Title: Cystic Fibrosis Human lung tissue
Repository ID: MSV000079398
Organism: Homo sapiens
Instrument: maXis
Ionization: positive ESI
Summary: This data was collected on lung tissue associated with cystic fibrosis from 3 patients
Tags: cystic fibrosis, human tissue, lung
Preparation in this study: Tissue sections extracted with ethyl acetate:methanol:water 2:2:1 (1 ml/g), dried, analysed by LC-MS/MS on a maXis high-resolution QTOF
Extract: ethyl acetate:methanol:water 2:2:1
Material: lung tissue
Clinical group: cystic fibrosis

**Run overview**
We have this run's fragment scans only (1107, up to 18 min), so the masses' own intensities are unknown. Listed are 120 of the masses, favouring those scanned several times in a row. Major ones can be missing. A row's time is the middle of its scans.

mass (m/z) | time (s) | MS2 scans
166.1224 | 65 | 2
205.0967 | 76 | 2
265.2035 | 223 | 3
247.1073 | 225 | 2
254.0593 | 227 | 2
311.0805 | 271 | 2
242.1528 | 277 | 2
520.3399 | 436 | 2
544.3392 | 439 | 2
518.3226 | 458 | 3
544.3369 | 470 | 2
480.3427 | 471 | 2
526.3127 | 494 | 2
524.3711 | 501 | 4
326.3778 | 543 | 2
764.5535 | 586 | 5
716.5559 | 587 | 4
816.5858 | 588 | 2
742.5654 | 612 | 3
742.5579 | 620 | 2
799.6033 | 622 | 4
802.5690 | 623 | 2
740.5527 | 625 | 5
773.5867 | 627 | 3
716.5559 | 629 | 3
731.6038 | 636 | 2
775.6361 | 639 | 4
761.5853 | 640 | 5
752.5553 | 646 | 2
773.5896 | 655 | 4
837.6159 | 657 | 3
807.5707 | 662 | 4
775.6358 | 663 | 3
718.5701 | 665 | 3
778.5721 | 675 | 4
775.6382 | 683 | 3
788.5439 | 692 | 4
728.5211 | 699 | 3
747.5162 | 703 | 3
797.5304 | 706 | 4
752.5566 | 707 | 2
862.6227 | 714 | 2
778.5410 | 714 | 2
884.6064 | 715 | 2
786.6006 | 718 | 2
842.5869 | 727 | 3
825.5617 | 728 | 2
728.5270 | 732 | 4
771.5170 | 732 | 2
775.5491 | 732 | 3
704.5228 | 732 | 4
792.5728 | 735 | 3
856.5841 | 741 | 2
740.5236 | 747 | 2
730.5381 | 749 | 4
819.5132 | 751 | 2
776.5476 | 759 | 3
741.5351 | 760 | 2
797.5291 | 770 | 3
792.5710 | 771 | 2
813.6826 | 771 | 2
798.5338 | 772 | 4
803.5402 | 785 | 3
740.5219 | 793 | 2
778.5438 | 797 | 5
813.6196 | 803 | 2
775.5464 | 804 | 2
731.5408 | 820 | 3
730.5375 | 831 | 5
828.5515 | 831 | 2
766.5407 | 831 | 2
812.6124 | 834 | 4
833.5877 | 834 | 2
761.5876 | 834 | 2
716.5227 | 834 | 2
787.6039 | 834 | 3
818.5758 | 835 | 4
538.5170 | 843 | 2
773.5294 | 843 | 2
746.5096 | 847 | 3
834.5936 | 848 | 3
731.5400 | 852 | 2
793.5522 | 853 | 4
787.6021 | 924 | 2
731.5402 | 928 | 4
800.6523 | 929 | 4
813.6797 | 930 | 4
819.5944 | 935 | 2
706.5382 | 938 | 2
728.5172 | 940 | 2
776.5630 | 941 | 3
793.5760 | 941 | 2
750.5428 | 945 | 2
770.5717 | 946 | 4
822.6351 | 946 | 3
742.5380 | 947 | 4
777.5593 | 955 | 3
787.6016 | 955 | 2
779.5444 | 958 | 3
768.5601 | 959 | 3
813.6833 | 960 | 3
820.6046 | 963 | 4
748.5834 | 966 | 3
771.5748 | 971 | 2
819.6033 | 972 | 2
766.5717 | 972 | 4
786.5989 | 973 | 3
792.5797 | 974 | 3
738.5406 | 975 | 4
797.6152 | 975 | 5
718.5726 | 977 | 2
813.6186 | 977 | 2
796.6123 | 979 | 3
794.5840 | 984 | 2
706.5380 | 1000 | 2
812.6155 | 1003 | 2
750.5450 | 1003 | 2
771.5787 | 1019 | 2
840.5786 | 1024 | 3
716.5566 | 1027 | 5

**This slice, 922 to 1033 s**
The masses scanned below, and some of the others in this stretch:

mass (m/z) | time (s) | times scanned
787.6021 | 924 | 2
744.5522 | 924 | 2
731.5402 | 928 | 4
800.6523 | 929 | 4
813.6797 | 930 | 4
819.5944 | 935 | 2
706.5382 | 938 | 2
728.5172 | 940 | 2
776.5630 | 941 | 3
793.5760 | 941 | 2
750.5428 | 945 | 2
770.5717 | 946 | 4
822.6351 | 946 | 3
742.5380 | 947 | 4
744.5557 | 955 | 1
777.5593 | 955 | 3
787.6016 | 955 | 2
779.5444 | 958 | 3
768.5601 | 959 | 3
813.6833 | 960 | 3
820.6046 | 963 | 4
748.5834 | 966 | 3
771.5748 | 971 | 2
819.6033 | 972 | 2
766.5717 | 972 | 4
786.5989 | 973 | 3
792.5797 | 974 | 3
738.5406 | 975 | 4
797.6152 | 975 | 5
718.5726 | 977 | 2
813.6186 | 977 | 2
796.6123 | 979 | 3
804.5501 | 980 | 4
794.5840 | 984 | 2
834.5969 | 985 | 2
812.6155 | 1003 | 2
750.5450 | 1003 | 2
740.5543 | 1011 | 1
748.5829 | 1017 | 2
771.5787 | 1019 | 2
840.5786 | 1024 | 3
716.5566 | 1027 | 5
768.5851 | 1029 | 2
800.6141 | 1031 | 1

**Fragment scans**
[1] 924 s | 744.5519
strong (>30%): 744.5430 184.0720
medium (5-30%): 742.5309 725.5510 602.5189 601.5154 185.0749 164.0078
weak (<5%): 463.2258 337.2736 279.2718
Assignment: Composition C41H79NO8P+; not identified further. Estimated probability 0.99. Likely class: Glycerophospholipids.
Peak assignments:
- m/z 601.5154 C39H69O4+

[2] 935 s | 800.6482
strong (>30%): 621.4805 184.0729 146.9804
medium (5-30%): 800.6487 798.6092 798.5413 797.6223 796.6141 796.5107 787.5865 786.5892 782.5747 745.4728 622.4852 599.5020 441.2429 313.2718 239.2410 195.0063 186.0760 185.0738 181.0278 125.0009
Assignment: [M+H]+ of PC O-38:2, C46H90NO7P. Estimated probability 0.90.
Peak assignments:
- m/z 800.6487 precursor
- m/z 621.4805 C34H70O7P+
- m/z 313.2718 C19H37O3+

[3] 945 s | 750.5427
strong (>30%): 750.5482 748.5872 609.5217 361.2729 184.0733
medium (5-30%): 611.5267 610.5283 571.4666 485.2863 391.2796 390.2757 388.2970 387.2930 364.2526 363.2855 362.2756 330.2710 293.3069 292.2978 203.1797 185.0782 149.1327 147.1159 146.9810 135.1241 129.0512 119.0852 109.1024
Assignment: Composition C43H77NO7P+; not identified further. Estimated probability 0.99. Likely class: Glycerophospholipids.
Peak assignments:
- m/z 750.5482 precursor
- m/z 610.5283 C37H73NO3P+
- m/z 390.2757 C20H41NO4P+
- m/z 387.2930 C28H37N+•
- m/z 361.2729 C23H37O3+
- m/z 292.2978 C20H38N+
- m/z 203.1797 C15H23+
- m/z 149.1327 C11H17+
- m/z 147.1159 C11H15+
- m/z 119.0852 C9H11+

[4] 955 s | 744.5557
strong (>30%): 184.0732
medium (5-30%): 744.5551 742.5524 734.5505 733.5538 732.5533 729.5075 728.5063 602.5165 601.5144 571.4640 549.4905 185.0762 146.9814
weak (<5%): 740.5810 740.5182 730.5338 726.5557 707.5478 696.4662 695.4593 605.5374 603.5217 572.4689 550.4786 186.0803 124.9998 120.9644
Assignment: Ion C41H79NO8P+, likely [M+H]+ of C41H78NO8P; structure open. Estimated probability 0.88. Likely class: Glycerophospholipids.
Peak assignments:
- m/z 602.5165 C38H68NO4+
- m/z 601.5144 C39H69O4+

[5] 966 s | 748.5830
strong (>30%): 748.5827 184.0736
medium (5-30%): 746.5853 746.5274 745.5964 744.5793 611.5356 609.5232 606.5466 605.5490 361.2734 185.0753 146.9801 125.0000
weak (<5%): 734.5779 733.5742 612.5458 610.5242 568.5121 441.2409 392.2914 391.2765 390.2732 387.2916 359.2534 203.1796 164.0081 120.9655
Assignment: Ion C41H83NO8P+, likely [M+H]+ of C41H82NO8P; structure open. Estimated probability 0.92. Likely class: Glycerophospholipids.
Peak assignments:
- m/z 748.5827 precursor
- m/z 609.5232 C34H74O6P+
- m/z 606.5466 C38H72NO4+
- m/z 605.5490 C39H73O4+
- m/z 361.2734 C23H37O3+

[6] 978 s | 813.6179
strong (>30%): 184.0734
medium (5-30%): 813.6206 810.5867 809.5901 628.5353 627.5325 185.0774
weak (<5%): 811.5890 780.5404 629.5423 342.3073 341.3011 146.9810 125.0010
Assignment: Probably PC 38:3, C46H86NO8P, as [M+H]+. The selected precursor is its M+1 isotope peak. Estimated probability 0.77.

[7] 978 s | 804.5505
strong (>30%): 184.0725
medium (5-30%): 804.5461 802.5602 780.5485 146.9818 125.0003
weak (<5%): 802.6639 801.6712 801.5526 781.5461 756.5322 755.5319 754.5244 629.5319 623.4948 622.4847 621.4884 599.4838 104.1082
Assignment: Probably PC 38:7, C46H78NO8P, as [M+H]+. Estimated probability 0.90.

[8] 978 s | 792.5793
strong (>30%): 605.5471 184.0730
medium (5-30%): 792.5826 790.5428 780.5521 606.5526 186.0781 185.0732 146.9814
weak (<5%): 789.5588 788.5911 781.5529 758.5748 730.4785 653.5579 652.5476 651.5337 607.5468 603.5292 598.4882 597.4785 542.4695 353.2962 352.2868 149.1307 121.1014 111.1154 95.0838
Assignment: Ion C42H83NO10P+, likely [M+H]+ of C42H82NO10P; structure open. Estimated probability 0.77.
Peak assignments:
- m/z 792.5826 precursor
- m/z 605.5471 C39H73O4+

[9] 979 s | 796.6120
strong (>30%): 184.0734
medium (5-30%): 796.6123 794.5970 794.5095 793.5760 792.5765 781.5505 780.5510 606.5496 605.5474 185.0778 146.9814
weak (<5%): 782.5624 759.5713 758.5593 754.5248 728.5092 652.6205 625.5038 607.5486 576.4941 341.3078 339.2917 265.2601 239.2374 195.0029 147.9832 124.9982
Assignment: A weak lead: PC O-38:5, C46H84NO7P, [M+H]+. The selected precursor is its M+2 isotope peak. Estimated probability 0.56.

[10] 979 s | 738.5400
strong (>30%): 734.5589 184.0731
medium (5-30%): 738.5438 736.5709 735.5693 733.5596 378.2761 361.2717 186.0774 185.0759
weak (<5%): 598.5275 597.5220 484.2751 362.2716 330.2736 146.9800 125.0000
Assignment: Best ion formula, uncertain: C42H77NO7P+. Estimated probability 0.69.
Peak assignments:
- m/z 738.5438 precursor
- m/z 378.2761 C19H41NO4P+
- m/z 361.2717 C23H37O3+

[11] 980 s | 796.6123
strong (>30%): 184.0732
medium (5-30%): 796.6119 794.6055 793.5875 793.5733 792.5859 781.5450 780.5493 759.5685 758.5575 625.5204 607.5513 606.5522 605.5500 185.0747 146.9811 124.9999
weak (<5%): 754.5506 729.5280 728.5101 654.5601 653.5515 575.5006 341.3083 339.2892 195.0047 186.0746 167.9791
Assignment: A weak lead: PC O-38:5, C46H84NO7P, [M+H]+. The selected precursor is its M+2 isotope peak. Estimated probability 0.59.

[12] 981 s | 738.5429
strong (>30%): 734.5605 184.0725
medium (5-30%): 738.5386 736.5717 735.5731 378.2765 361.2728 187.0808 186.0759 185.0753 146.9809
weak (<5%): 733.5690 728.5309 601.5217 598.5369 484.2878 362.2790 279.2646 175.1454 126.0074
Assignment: Best ion formula, uncertain: C42H77NO7P+.

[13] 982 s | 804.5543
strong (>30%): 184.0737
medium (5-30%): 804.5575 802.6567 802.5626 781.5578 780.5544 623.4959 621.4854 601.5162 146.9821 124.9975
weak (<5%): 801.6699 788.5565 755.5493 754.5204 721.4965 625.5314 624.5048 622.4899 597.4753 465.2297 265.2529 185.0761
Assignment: Probably PC 38:7, C46H78NO8P, as [M+H]+. Estimated probability 0.90.
Peak assignments:
- m/z 804.5575 precursor
- m/z 601.5162 C39H69O4+
- m/z 265.2529 C18H33O+

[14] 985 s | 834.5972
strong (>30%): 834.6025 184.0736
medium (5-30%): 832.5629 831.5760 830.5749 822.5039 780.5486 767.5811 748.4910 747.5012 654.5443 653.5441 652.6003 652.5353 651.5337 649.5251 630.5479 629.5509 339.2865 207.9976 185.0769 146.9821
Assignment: Ion C48H85NO8P+, likely [M+H]+ of C48H84NO8P; structure open. Estimated probability 0.95. Likely class: Glycerophospholipids.
Peak assignments:
- m/z 834.6025 precursor
- m/z 780.5486 C44H79NO8P+ (loss of C4H6)
- m/z 748.4910 C42H71NO8P+ (loss of C6H14)
- m/z 652.6003 C44H78NO2+
- m/z 630.5479 C40H72NO4+
- m/z 629.5509 C41H73O4+

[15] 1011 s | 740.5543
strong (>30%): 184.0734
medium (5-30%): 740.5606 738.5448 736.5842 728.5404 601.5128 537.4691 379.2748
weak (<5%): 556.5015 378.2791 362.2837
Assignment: Lipid: PC O-34:4 (C42H78NO7P, [M+H]+). Only the total of carbons and double bonds is known.

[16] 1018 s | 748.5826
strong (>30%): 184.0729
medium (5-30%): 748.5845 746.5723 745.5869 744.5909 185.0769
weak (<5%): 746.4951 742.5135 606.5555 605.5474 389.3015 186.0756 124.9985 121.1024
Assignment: Level 3: PC 33:0 | C41H82NO8P | [M+H]+.
Peak assignments:
- m/z 748.5845 precursor
- m/z 606.5555 C35H77NO4P+

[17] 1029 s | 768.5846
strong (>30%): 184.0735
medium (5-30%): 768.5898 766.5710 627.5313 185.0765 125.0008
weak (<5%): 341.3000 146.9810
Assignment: Composition C44H83NO7P+; not identified further. Estimated probability 0.96. Likely class: Glycerophospholipids.
Peak assignments:
- m/z 768.5898 precursor
- m/z 627.5313 C41H71O4+

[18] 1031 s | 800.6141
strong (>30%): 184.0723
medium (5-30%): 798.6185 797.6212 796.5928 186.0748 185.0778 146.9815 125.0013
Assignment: Ion C45H87NO8P+, likely [M+H]+ of C45H86NO8P; structure open. Estimated probability 0.96.

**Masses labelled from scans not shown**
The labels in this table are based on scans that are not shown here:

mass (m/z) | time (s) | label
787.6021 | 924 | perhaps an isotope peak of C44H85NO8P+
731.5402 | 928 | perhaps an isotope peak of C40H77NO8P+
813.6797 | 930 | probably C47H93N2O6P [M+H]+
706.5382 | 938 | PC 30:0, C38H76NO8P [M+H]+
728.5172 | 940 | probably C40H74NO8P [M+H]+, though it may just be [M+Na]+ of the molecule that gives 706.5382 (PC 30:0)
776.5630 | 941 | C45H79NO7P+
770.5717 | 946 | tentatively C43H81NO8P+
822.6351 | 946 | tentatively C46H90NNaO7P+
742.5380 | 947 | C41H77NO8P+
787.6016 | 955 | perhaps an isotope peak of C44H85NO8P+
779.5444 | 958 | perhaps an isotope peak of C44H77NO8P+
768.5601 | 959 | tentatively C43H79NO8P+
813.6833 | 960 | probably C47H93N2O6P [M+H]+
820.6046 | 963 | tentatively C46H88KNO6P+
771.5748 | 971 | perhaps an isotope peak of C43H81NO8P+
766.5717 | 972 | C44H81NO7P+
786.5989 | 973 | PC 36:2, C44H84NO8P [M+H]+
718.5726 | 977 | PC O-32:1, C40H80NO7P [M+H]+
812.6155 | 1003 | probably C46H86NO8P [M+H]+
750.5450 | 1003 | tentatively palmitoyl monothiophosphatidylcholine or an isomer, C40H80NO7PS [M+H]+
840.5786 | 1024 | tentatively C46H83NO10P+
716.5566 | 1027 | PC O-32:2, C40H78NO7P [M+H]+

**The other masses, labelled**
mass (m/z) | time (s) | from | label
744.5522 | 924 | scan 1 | C41H79NO8P+
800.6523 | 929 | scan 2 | PC O-38:2, C46H90NO7P [M+H]+
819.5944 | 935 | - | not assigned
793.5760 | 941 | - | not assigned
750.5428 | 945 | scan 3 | C43H77NO7P+
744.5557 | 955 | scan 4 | probably C41H78NO8P [M+H]+
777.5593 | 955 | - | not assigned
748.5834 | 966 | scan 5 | probably C41H82NO8P [M+H]+
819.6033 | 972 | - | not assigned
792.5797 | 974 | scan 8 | probably C42H82NO10P [M+H]+
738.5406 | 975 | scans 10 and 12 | tentatively C42H77NO7P+
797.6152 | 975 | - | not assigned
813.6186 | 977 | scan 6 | perhaps an isotope peak of C46H87NO8P+
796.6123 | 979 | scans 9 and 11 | perhaps an isotope peak of C46H85NO7P+
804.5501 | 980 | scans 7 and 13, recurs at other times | likely PC 38:7, C46H78NO8P [M+H]+ (perhaps background, or a peak's tail)
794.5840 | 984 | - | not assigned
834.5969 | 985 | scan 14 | probably C48H84NO8P [M+H]+
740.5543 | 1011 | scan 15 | PC O-34:4, C42H78NO7P [M+H]+
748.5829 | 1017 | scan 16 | PC 33:0, C41H82NO8P [M+H]+
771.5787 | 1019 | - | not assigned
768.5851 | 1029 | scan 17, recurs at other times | C44H83NO7P+ (perhaps background, or a peak's tail)
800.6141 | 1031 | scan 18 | probably C45H86NO8P [M+H]+